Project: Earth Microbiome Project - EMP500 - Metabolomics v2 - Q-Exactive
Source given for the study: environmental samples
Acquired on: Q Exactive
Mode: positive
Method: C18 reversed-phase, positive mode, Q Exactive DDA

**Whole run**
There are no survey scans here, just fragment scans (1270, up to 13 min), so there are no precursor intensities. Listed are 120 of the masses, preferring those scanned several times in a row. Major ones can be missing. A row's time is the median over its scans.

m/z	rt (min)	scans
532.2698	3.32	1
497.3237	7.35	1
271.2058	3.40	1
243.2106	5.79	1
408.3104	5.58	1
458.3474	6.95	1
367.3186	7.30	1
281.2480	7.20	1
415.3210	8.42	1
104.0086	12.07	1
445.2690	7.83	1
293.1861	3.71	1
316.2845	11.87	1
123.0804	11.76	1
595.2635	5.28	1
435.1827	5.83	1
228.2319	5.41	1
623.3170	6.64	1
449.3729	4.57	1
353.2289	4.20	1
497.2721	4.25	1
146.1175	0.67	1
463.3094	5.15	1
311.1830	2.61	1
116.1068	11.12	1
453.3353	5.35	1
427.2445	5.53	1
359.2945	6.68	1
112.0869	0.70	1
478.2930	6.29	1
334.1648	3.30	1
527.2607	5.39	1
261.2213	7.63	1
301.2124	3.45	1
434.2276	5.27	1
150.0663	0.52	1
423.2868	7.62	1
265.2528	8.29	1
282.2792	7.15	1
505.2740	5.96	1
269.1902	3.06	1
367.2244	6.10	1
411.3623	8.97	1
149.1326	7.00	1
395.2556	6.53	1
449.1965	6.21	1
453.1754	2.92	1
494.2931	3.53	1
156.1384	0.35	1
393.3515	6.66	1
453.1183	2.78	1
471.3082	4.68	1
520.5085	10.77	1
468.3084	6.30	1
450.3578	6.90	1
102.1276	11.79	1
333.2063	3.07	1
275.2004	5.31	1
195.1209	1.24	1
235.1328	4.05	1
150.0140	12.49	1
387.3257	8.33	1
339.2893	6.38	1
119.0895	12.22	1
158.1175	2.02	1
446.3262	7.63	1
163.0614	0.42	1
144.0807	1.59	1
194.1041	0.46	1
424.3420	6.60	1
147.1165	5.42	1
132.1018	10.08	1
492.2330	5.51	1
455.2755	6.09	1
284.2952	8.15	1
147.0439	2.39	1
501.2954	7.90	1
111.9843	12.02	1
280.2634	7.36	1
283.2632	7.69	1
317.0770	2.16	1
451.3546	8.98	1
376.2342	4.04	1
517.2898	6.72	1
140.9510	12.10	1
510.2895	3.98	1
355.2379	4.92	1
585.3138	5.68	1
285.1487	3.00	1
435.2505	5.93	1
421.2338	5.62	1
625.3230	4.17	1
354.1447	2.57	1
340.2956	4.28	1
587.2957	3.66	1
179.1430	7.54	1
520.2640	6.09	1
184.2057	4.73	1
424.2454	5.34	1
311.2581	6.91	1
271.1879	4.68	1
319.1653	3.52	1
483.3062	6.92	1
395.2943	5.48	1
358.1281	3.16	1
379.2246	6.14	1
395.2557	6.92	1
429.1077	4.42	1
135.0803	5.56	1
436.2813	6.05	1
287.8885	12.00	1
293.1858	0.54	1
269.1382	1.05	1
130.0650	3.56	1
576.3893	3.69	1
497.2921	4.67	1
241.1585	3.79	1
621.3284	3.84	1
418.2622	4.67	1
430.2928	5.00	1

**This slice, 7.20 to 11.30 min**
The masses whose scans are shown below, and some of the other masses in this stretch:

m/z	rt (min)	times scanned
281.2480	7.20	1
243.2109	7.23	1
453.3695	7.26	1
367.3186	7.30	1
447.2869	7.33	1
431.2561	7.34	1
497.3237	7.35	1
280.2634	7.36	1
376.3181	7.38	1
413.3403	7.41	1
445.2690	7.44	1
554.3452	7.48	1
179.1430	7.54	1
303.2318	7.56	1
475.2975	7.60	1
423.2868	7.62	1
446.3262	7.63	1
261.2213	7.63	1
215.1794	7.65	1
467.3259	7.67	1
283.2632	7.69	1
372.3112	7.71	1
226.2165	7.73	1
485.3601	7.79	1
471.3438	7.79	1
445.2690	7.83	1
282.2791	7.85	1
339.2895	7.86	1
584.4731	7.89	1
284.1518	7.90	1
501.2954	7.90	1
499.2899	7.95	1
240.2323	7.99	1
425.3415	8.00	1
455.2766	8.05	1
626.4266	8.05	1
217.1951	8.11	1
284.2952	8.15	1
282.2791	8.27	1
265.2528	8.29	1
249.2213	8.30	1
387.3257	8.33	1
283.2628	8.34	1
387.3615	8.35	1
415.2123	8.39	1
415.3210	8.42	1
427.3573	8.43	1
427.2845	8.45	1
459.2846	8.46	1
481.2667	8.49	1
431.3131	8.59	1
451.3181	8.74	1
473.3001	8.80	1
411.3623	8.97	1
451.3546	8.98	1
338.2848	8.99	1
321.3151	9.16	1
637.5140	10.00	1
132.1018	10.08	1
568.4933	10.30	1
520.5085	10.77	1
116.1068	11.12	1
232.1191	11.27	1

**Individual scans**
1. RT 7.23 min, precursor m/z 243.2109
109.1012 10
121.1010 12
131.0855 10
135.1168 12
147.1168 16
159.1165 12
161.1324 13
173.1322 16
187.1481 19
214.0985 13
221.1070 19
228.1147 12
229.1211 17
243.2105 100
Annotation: Tentative composition C18H27+.
Peak formulas, by exact mass:
  109.1012 = C8H13+ (C10H14 lost)
  121.1010 = C9H13+ (C9H14 lost)
  131.0855 = C10H11+ (C8H16 lost)
  135.1168 = C10H15+ (C8H12 lost)
  147.1168 = C11H15+ (C7H12 lost)
  159.1165 = C12H15+ (C6H12 lost)
  161.1324 = C12H17+ (C6H10 lost)
  173.1322 = C13H17+ (C5H10 lost)
  187.1481 = C14H19+ (C4H8 lost)
  243.2105 = C18H27+ (precursor)

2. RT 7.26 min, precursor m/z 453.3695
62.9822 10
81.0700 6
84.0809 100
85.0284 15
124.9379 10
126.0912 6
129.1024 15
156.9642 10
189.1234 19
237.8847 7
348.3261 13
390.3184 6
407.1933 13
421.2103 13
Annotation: Ion C26H49N2O4+, likely [M+H]+ of C26H48N2O4; structure open. Class: Carboxylic acids and derivatives.
Peak formulas, by exact mass:
  81.0700 = C6H9+
  84.0809 = C5H10N+
  85.0284 = C4H5O2+
  126.0912 = C7H12NO+
  129.1024 = C6H13N2O+
  189.1234 = C8H17N2O3+
  348.3261 = C23H42NO+ (C3H7NO3 lost)

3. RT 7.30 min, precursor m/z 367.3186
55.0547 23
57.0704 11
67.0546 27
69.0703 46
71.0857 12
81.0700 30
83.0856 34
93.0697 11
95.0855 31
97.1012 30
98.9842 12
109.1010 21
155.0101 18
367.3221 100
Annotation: Fragments with one fitting formula: 109.1010 C8H13+, 97.1012 C7H13+, 95.0855 C7H11+, 93.0697 C7H9+, 83.0856 C6H11+, 81.0700 C6H9+, 71.0857 C5H11+, 69.0703 C5H9+, 67.0546 C5H7+, 55.0547 C4H7+.

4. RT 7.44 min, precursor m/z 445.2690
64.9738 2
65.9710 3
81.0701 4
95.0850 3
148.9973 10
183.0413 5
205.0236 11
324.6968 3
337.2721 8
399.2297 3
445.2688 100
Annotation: Ion C21H43NaO6P+, likely [M+Na]+ of C21H43O6P; structure open.
Candidates for C21H43O6P [M+Na]+, with the chance of each:
  CCCCCCCCCCCCCCCC1OCC(COP(=O)(O)OCC)O1 (in silico), p=0.11
  CCCCCCCCCCCCCCCC1OCC(COP(=O)(OC)OC)O1, p=0.09
  CCCCCCCCCCCCCCC=COCC(O)COP(=O)(O)OCC (in silico), p=0.04
  other, p=0.76
Peak formulas, by exact mass:
  81.0701 = C6H9+
  95.0850 = C7H11+
  148.9973 = C2H7NaO4P+
  205.0236 = C5H11NaO5P+
  337.2721 = C19H38NaO3+ (C2H5O3P lost)
  445.2688 = C21H43NaO6P+ (precursor)

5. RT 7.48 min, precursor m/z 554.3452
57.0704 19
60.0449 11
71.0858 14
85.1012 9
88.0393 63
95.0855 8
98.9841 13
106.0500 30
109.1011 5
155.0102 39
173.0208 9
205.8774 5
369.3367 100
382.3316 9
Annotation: [M+H]+ of LPS 20:0, C26H52NO9P.
Peak formulas, by exact mass:
  57.0704 = C4H9+
  60.0449 = C2H6NO+
  71.0858 = C5H11+
  85.1012 = C6H13+
  88.0393 = C3H6NO2+
  95.0855 = C7H11+
  98.9841 = H4O4P+
  106.0500 = C3H8NO3+
  109.1011 = C8H13+
  155.0102 = C3H8O5P+
  173.0208 = C3H10O6P+
  369.3367 = C23H45O3+ (C3H8NO6P lost)
  382.3316 = C23H44NO3+ (C3H9O6P lost)

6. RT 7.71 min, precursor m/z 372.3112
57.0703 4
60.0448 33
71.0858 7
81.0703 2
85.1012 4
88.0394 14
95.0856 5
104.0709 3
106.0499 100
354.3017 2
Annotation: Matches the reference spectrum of Ser-C18:0. Formula C21H41NO4, ion [M+H]+, structure CCCCCCCCCCCCCCCCCC(=O)NC(CO)C(=O)O. Chain isomers are possible.
Peak formulas, by exact mass:
  57.0703 = C4H9+
  60.0448 = C2H6NO+
  71.0858 = C5H11+
  81.0703 = C6H9+
  85.1012 = C6H13+
  88.0394 = C3H6NO2+
  95.0856 = C7H11+
  106.0499 = C3H8NO3+

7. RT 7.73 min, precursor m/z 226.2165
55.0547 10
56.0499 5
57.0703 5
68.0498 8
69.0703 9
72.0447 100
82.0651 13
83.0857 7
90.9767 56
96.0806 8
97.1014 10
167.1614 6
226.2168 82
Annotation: Ion C14H28NO+, likely [M+H]+ of C14H27NO; structure open.
Candidates for C14H27NO [M+H]+, with the chance of each:
  CCCCCCCCCCCC=CC=NO (in silico), p=0.21
  other, p=0.79
Peak formulas, by exact mass:
  55.0547 = C4H7+ (C10H21NO lost)
  56.0499 = C3H6N+ (C11H22O lost)
  57.0703 = C4H9+ (C10H19NO lost)
  68.0498 = C4H6N+ (C10H22O lost)
  69.0703 = C5H9+ (C9H19NO lost)
  72.0447 = C3H6NO+ (C11H22 lost)
  82.0651 = C5H8N+ (C9H20O lost)
  83.0857 = C6H11+ (C8H17NO lost)
  96.0806 = C6H10N+ (C8H18O lost)
  97.1014 = C7H13+ (C7H15NO lost)
  226.2168 = C14H28NO+ (precursor)

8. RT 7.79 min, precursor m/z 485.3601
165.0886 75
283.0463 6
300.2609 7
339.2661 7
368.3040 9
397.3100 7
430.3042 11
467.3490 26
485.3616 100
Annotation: Level 4: C29H50O4 | [M+Na]+.
Peak formulas, by exact mass:
  165.0886 = C8H14NaO2+
  339.2661 = C22H36NaO+ (C7H14O3 lost)
  368.3040 = C24H41NaO+•
  397.3100 = C27H41O2+
  430.3042 = C25H43NaO4+•
  467.3490 = C29H48NaO3+ (H2O lost)
  485.3616 = C29H50NaO4+ (precursor)

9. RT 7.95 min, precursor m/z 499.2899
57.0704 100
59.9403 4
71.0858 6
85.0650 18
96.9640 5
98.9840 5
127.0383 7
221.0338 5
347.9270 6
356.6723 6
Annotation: The ion is C26H43O9+. Class: Carboxylic acids and derivatives.
Candidates, with the chance of each:
  CC(C)(C)C(=O)OCC(O)C1OC(OC(=O)C(C)(C)C)C(OC(=O)C(C)(C)C)C1OC(=O)C(C)(C)C as [M+H-H2O]+, p=0.18
  CCC(C)C(=O)OCC1OC(O)C(OC(=O)C(C)CC)C(OC(=O)C(C)CC)C1OC(=O)C(C)CC as [M+H-H2O]+, p=0.10
  CC(C)(C)C(=O)OCC1OC(O)C(OC(=O)C(C)(C)C)C(OC(=O)C(C)(C)C)C1OC(=O)C(C)(C)C as [M+H-H2O]+, p=0.10
  CC(C)(C)C(=O)OCC1OC=C(OC(=O)C(C)(C)C)C(OC(=O)C(C)(C)C)C1OC(=O)C(C)(C)C as [M+H]+, p=0.09
  CC(C)(C)C(=O)OCC(O)C(OC(=O)C(C)(C)C)C(OC(=O)C(C)(C)C)C(C=O)OC(=O)C(C)(C)C as [M+H-H2O]+, p=0.05
  other, p=0.48
Peak formulas, by exact mass:
  57.0704 = C4H9+
  71.0858 = C5H11+
  85.0650 = C5H9O+
  127.0383 = C6H7O3+

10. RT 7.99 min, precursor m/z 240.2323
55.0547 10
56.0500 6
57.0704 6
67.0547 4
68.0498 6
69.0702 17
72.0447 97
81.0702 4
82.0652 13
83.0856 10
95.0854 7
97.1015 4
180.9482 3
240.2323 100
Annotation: Ion C15H30NO+, likely [M+H]+ of C15H29NO; structure open.
Candidates for C15H29NO [M+H]+, with the chance of each:
  pentadec-2-enal oxime, CCCCCCCCCCCCC=CC=NO, p=0.21
  other, p=0.79
Peak formulas, by exact mass:
  55.0547 = C4H7+ (C11H23NO lost)
  56.0500 = C3H6N+ (C12H24O lost)
  57.0704 = C4H9+ (C11H21NO lost)
  68.0498 = C4H6N+ (C11H24O lost)
  69.0702 = C5H9+ (C10H21NO lost)
  72.0447 = C3H6NO+ (C12H24 lost)
  81.0702 = C6H9+ (C9H21NO lost)
  82.0652 = C5H8N+ (C10H22O lost)
  83.0856 = C6H11+ (C9H19NO lost)
  95.0854 = C7H11+ (C8H19NO lost)
  240.2323 = C15H30NO+ (precursor)

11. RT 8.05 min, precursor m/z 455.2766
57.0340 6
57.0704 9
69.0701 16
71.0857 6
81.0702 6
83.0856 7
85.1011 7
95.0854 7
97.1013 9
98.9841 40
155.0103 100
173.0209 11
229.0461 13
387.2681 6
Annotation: Ion C21H44O8P+, likely [M+H]+ of C21H43O8P; structure open. Class: Glycerophospholipids.
Peak formulas, by exact mass:
  57.0340 = C3H5O+
  57.0704 = C4H9+
  69.0701 = C5H9+
  71.0857 = C5H11+
  81.0702 = C6H9+
  83.0856 = C6H11+
  85.1011 = C6H13+
  95.0854 = C7H11+
  97.1013 = C7H13+
  98.9841 = H4O4P+
  155.0103 = C3H8O5P+
  173.0209 = C3H10O6P+

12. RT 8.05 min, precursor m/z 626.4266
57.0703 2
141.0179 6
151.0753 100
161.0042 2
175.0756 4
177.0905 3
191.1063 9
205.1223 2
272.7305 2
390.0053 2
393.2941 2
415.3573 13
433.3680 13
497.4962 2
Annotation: Ion C34H60NO9+, likely [M+NH4]+ of C34H56O9; structure open. Class: Prenol lipids.
Peak formulas, by exact mass:
  141.0179 = C6H5O4+
  151.0753 = C9H11O2+
  175.0756 = C11H11O2+
  191.1063 = C12H15O2+
  415.3573 = C28H47O2+
  433.3680 = C28H49O3+ (C6H11NO6 lost)

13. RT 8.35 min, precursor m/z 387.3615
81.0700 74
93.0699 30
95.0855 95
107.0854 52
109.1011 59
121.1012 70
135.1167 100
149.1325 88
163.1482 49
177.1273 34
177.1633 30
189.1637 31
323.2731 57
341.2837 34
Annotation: The ion is C27H47O+. Class: Steroids and steroid derivatives.
Candidates for C27H46O [M+H]+, with the chance of each:
  CC(CO)CC=CC(C)C1CCC2C3CCC4CCCCC4(C)C3CCC12C, p=0.11
  Cholestan-3-One, CC(C)CCCC(C)C1CCC2C3CCC4CC(=O)CCC4(C)C3CCC12C, p=0.08
  CCCC(=O)CCC(C)C1CCC2C3CCC4CCCCC4(C)C3CCC12C, p=0.04
  other, p=0.77
Peak formulas, by exact mass:
  81.0700 = C6H9+
  93.0699 = C7H9+
  95.0855 = C7H11+
  107.0854 = C8H11+
  109.1011 = C8H13+
  121.1012 = C9H13+
  135.1167 = C10H15+
  149.1325 = C11H17+
  163.1482 = C12H19+
  177.1273 = C12H17O+
  177.1633 = C13H21+
  189.1637 = C14H21+ (C13H26O lost)

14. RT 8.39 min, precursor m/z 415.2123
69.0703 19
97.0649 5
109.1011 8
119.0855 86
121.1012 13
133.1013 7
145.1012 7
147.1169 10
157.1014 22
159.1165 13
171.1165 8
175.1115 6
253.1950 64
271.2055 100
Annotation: Tentative composition C24H31O6+.
Peak formulas, by exact mass:
  69.0703 = C5H9+
  97.0649 = C6H9O+
  109.1011 = C8H13+
  119.0855 = C9H11+
  121.1012 = C9H13+
  133.1013 = C10H13+
  145.1012 = C11H13+
  147.1169 = C11H15+
  157.1014 = C12H13+
  159.1165 = C12H15+
  171.1165 = C13H15+
  175.1115 = C12H15O+
  253.1950 = C19H25+ (C5H6O6 lost)
  271.2055 = C19H27O+ (C5H4O5 lost)

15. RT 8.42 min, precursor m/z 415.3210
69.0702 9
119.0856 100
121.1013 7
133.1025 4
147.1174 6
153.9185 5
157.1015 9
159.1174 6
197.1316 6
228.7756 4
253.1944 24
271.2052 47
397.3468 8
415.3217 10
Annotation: [M+H]+ of C27H42O3; best candidate, uncertain: diosgenin, CC1CCC2(OC1)OC1CC3C4CC=C5CC(O)CCC5(C)C4CCC3(C)C1C2C. Class: Prenol lipids.
Candidates for C27H42O3 [M+H]+, with the chance of each:
  diosgenin, CC1CCC2(OC1)OC1CC3C4CC=C5CC(O)CCC5(C)C4CCC3(C)C1C2C, p=0.60
  CC1CCC2(OC1)OC1CC3C4CC(O)C5CC=CCC5(C)C4CCC3(C)C1C2C, p=0.09
  CC1CCC2(OC1)OC1CC3C4CC=C5CC(O)CCC5(C)C4CCC3C1(C)C2C, p=0.06
  CC1CCC2(OC1)OC1C(O)C3C4CCC5CC=CCC5(C)C4CCC3(C)C1C2C, p=0.04
  other, p=0.21
Peak formulas, by exact mass:
  69.0702 = C5H9+
  119.0856 = C9H11+
  121.1013 = C9H13+
  147.1174 = C11H15+
  157.1015 = C12H13+
  159.1174 = C12H15+
  197.1316 = C15H17+
  253.1944 = C19H25+ (C8H18O3 lost)
  271.2052 = C19H27O+ (C8H16O2 lost)
  415.3217 = C27H43O3+ (precursor)

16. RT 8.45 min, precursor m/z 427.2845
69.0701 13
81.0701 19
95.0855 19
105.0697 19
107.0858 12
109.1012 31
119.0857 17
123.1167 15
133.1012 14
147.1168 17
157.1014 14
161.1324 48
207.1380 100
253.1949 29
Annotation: Tentative composition C27H39O4+. A better scan would help confirm this.
Peak formulas, by exact mass:
  69.0701 = C5H9+
  81.0701 = C6H9+
  95.0855 = C7H11+
  105.0697 = C8H9+
  107.0858 = C8H11+
  109.1012 = C8H13+
  119.0857 = C9H11+
  123.1167 = C9H15+
  133.1012 = C10H13+
  147.1168 = C11H15+
  157.1014 = C12H13+
  161.1324 = C12H17+
  207.1380 = C13H19O2+
  253.1949 = C19H25+ (C8H14O4 lost)

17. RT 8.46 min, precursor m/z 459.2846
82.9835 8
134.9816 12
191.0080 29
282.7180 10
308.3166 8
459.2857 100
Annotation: Elutes with scan 15, and the two masses fit one molecule, C27H42O3, as [M+H]+ there and [M+2Na-H]+ here. From this scan alone: Tentative composition C22H45NaO6P+.
Candidates for C22H45O6P [M+Na]+, with the chance of each:
  2-[2-[(Z)-octadec-9-enoxy]ethoxy]ethyl dihydrogen phosphate, CCCCCCCCC=CCCCCCCCCOCCOCCOP(=O)(O)O, p=0.22
  CCCCCCCCC=CCCCCCCCCOCC(COP(=O)(O)O)OC, p=0.04
  other, p=0.74
Peak formulas, by exact mass:
  134.9816 = CH5NaO4P+
  191.0080 = C4H9NaO5P+
  459.2857 = C22H45NaO6P+ (precursor)

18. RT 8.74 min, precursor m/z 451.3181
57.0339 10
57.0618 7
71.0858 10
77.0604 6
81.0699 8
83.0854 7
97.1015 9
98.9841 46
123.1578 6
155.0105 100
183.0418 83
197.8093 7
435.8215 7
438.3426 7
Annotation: Likely the lipid LPA O-20:1 (C23H47O6P, [M+H]+).
Peak formulas, by exact mass:
  57.0339 = C3H5O+
  71.0858 = C5H11+
  77.0604 = C3H9O2+
  81.0699 = C6H9+
  83.0854 = C6H11+
  97.1015 = C7H13+
  98.9841 = H4O4P+
  155.0105 = C3H8O5P+
  183.0418 = C5H12O5P+

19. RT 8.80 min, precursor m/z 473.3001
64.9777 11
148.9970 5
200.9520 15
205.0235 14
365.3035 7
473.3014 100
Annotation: Elutes with scan 18, and together they fit one molecule, C23H47O6P, as [M+H]+ there and [M+Na]+ here. So this ion is probably C23H47NaO6P+.
Peak formulas, by exact mass:
  148.9970 = C2H7NaO4P+
  205.0235 = C5H11NaO5P+
  365.3035 = C21H42NaO3+ (C2H5O3P lost)
  473.3014 = C23H47NaO6P+ (precursor)

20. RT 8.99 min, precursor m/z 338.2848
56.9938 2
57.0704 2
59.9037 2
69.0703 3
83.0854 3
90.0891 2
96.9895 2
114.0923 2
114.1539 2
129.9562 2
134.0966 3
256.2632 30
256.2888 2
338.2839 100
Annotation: Fragments with one fitting formula: 134.0966 C9H12N+, 83.0854 C6H11+, 69.0703 C5H9+, 57.0704 C4H9+.

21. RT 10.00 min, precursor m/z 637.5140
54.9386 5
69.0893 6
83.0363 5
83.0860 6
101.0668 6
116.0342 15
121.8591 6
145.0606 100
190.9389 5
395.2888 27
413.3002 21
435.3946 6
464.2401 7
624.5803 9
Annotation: The ion is C37H69N2O6+. This ion alone may not settle the call.
Peak formulas, by exact mass:
  83.0860 = C6H11+
  116.0342 = C4H6NO3+
  145.0606 = C5H9N2O3+
  413.3002 = C22H41N2O5+
  435.3946 = C27H51N2O2+

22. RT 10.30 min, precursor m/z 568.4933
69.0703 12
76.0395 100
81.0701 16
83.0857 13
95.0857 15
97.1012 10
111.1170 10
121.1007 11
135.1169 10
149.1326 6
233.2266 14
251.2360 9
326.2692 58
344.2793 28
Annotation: The ion is C34H66NO5+.
Peak formulas, by exact mass:
  69.0703 = C5H9+
  76.0395 = C2H6NO2+
  81.0701 = C6H9+
  83.0857 = C6H11+
  95.0857 = C7H11+
  97.1012 = C7H13+
  111.1170 = C8H15+
  121.1007 = C9H13+
  135.1169 = C10H15+
  149.1326 = C11H17+
  233.2266 = C17H29+
  251.2360 = C17H31O+
  326.2692 = C19H36NO3+
  344.2793 = C19H38NO4+

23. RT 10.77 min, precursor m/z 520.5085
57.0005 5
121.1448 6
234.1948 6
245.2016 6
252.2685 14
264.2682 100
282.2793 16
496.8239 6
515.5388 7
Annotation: Lipid: Cer 18:1;O2/16:0 (C34H67NO3, [M+H-H2O]+).
Peak formulas, by exact mass:
  252.2685 = C17H34N+
  264.2682 = C18H34N+
  282.2793 = C18H36NO+

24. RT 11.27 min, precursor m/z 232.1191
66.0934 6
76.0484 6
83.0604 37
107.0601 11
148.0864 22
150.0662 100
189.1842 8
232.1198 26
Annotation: Tentative composition C11H14N5O+. This spectrum alone may not be enough to confirm it.
Peak formulas, by exact mass:
  83.0604 = C4H7N2+ (C7H7N3O lost)
  107.0601 = C6H7N2+ (C5H7N3O lost)
  148.0864 = C8H10N3+ (C3H4N2O lost)
  150.0662 = C7H8N3O+ (C4H6N2 lost)
  232.1198 = C11H14N5O+ (precursor)

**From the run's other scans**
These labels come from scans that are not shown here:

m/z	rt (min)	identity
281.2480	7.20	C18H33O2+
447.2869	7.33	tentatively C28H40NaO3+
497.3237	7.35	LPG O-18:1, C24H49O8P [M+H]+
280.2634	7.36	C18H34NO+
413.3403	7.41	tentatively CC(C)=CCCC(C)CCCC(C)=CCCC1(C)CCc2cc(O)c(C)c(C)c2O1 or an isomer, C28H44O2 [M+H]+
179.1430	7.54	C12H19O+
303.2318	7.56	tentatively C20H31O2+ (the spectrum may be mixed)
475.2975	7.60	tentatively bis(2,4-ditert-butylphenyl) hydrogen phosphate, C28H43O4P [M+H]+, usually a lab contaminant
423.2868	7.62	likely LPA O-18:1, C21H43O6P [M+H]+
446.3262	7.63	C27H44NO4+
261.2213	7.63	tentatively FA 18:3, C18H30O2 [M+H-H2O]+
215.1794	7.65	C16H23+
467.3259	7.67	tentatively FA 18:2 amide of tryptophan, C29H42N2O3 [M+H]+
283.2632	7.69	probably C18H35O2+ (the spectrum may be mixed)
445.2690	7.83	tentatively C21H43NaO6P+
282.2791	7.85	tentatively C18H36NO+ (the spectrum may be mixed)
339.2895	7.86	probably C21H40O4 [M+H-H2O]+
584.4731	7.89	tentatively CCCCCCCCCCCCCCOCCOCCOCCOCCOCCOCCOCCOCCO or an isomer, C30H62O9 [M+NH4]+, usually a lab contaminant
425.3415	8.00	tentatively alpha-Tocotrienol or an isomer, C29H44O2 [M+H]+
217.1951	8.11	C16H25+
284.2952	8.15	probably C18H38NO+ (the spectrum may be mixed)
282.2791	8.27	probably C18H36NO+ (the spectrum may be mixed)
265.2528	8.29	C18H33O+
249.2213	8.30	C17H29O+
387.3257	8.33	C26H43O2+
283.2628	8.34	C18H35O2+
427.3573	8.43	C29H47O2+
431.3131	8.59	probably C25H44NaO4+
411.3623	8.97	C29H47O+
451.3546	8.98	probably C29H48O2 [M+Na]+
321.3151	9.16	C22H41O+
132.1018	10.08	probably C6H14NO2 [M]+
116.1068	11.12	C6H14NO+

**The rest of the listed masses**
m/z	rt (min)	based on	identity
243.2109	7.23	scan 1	tentatively C18H27+
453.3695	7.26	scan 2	probably C26H48N2O4 [M+H]+
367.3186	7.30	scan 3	unlabelled
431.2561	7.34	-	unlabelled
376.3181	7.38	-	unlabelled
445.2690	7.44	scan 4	probably C21H43O6P [M+Na]+
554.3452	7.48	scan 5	LPS 20:0, C26H52NO9P [M+H]+
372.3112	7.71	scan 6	putatively Ser-C18:0 or an isomer, C21H41NO4 [M+H]+
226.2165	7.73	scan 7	probably C14H27NO [M+H]+
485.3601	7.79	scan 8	probably C29H50O4 [M+Na]+
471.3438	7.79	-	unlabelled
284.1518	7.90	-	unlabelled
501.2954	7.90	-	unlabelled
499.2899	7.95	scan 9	C26H43O9+
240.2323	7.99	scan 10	probably C15H29NO [M+H]+
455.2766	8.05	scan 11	probably C21H43O8P [M+H]+
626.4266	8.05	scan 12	probably C34H56O9 [M+NH4]+
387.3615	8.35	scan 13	C27H47O+
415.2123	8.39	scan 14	tentatively C24H31O6+
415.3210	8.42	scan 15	tentatively diosgenin, C27H42O3 [M+H]+
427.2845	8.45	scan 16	tentatively C27H39O4+
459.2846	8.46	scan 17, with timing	tentatively C22H45NaO6P+, though it may just be [M+2Na-H]+ of the molecule that gives 415.3210 (tentatively diosgenin)
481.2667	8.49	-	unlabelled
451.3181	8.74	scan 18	likely LPA O-20:1, C23H47O6P [M+H]+
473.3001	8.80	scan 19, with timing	probably [M+Na]+ of the molecule that gives 451.3181 (likely LPA O-20:1)
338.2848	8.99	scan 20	unlabelled
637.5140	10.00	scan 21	probably C37H69N2O6+
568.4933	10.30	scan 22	C34H66NO5+
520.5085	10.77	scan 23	Cer 18:1;O2/16:0, C34H67NO3 [M+H-H2O]+
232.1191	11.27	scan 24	tentatively C11H14N5O+

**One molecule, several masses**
- At 8.74 min, 2 masses probably come from one molecule, likely LPA O-20:1 (C23H47O6P): 451.3181 [M+H]+ and 473.3001 [M+Na]+.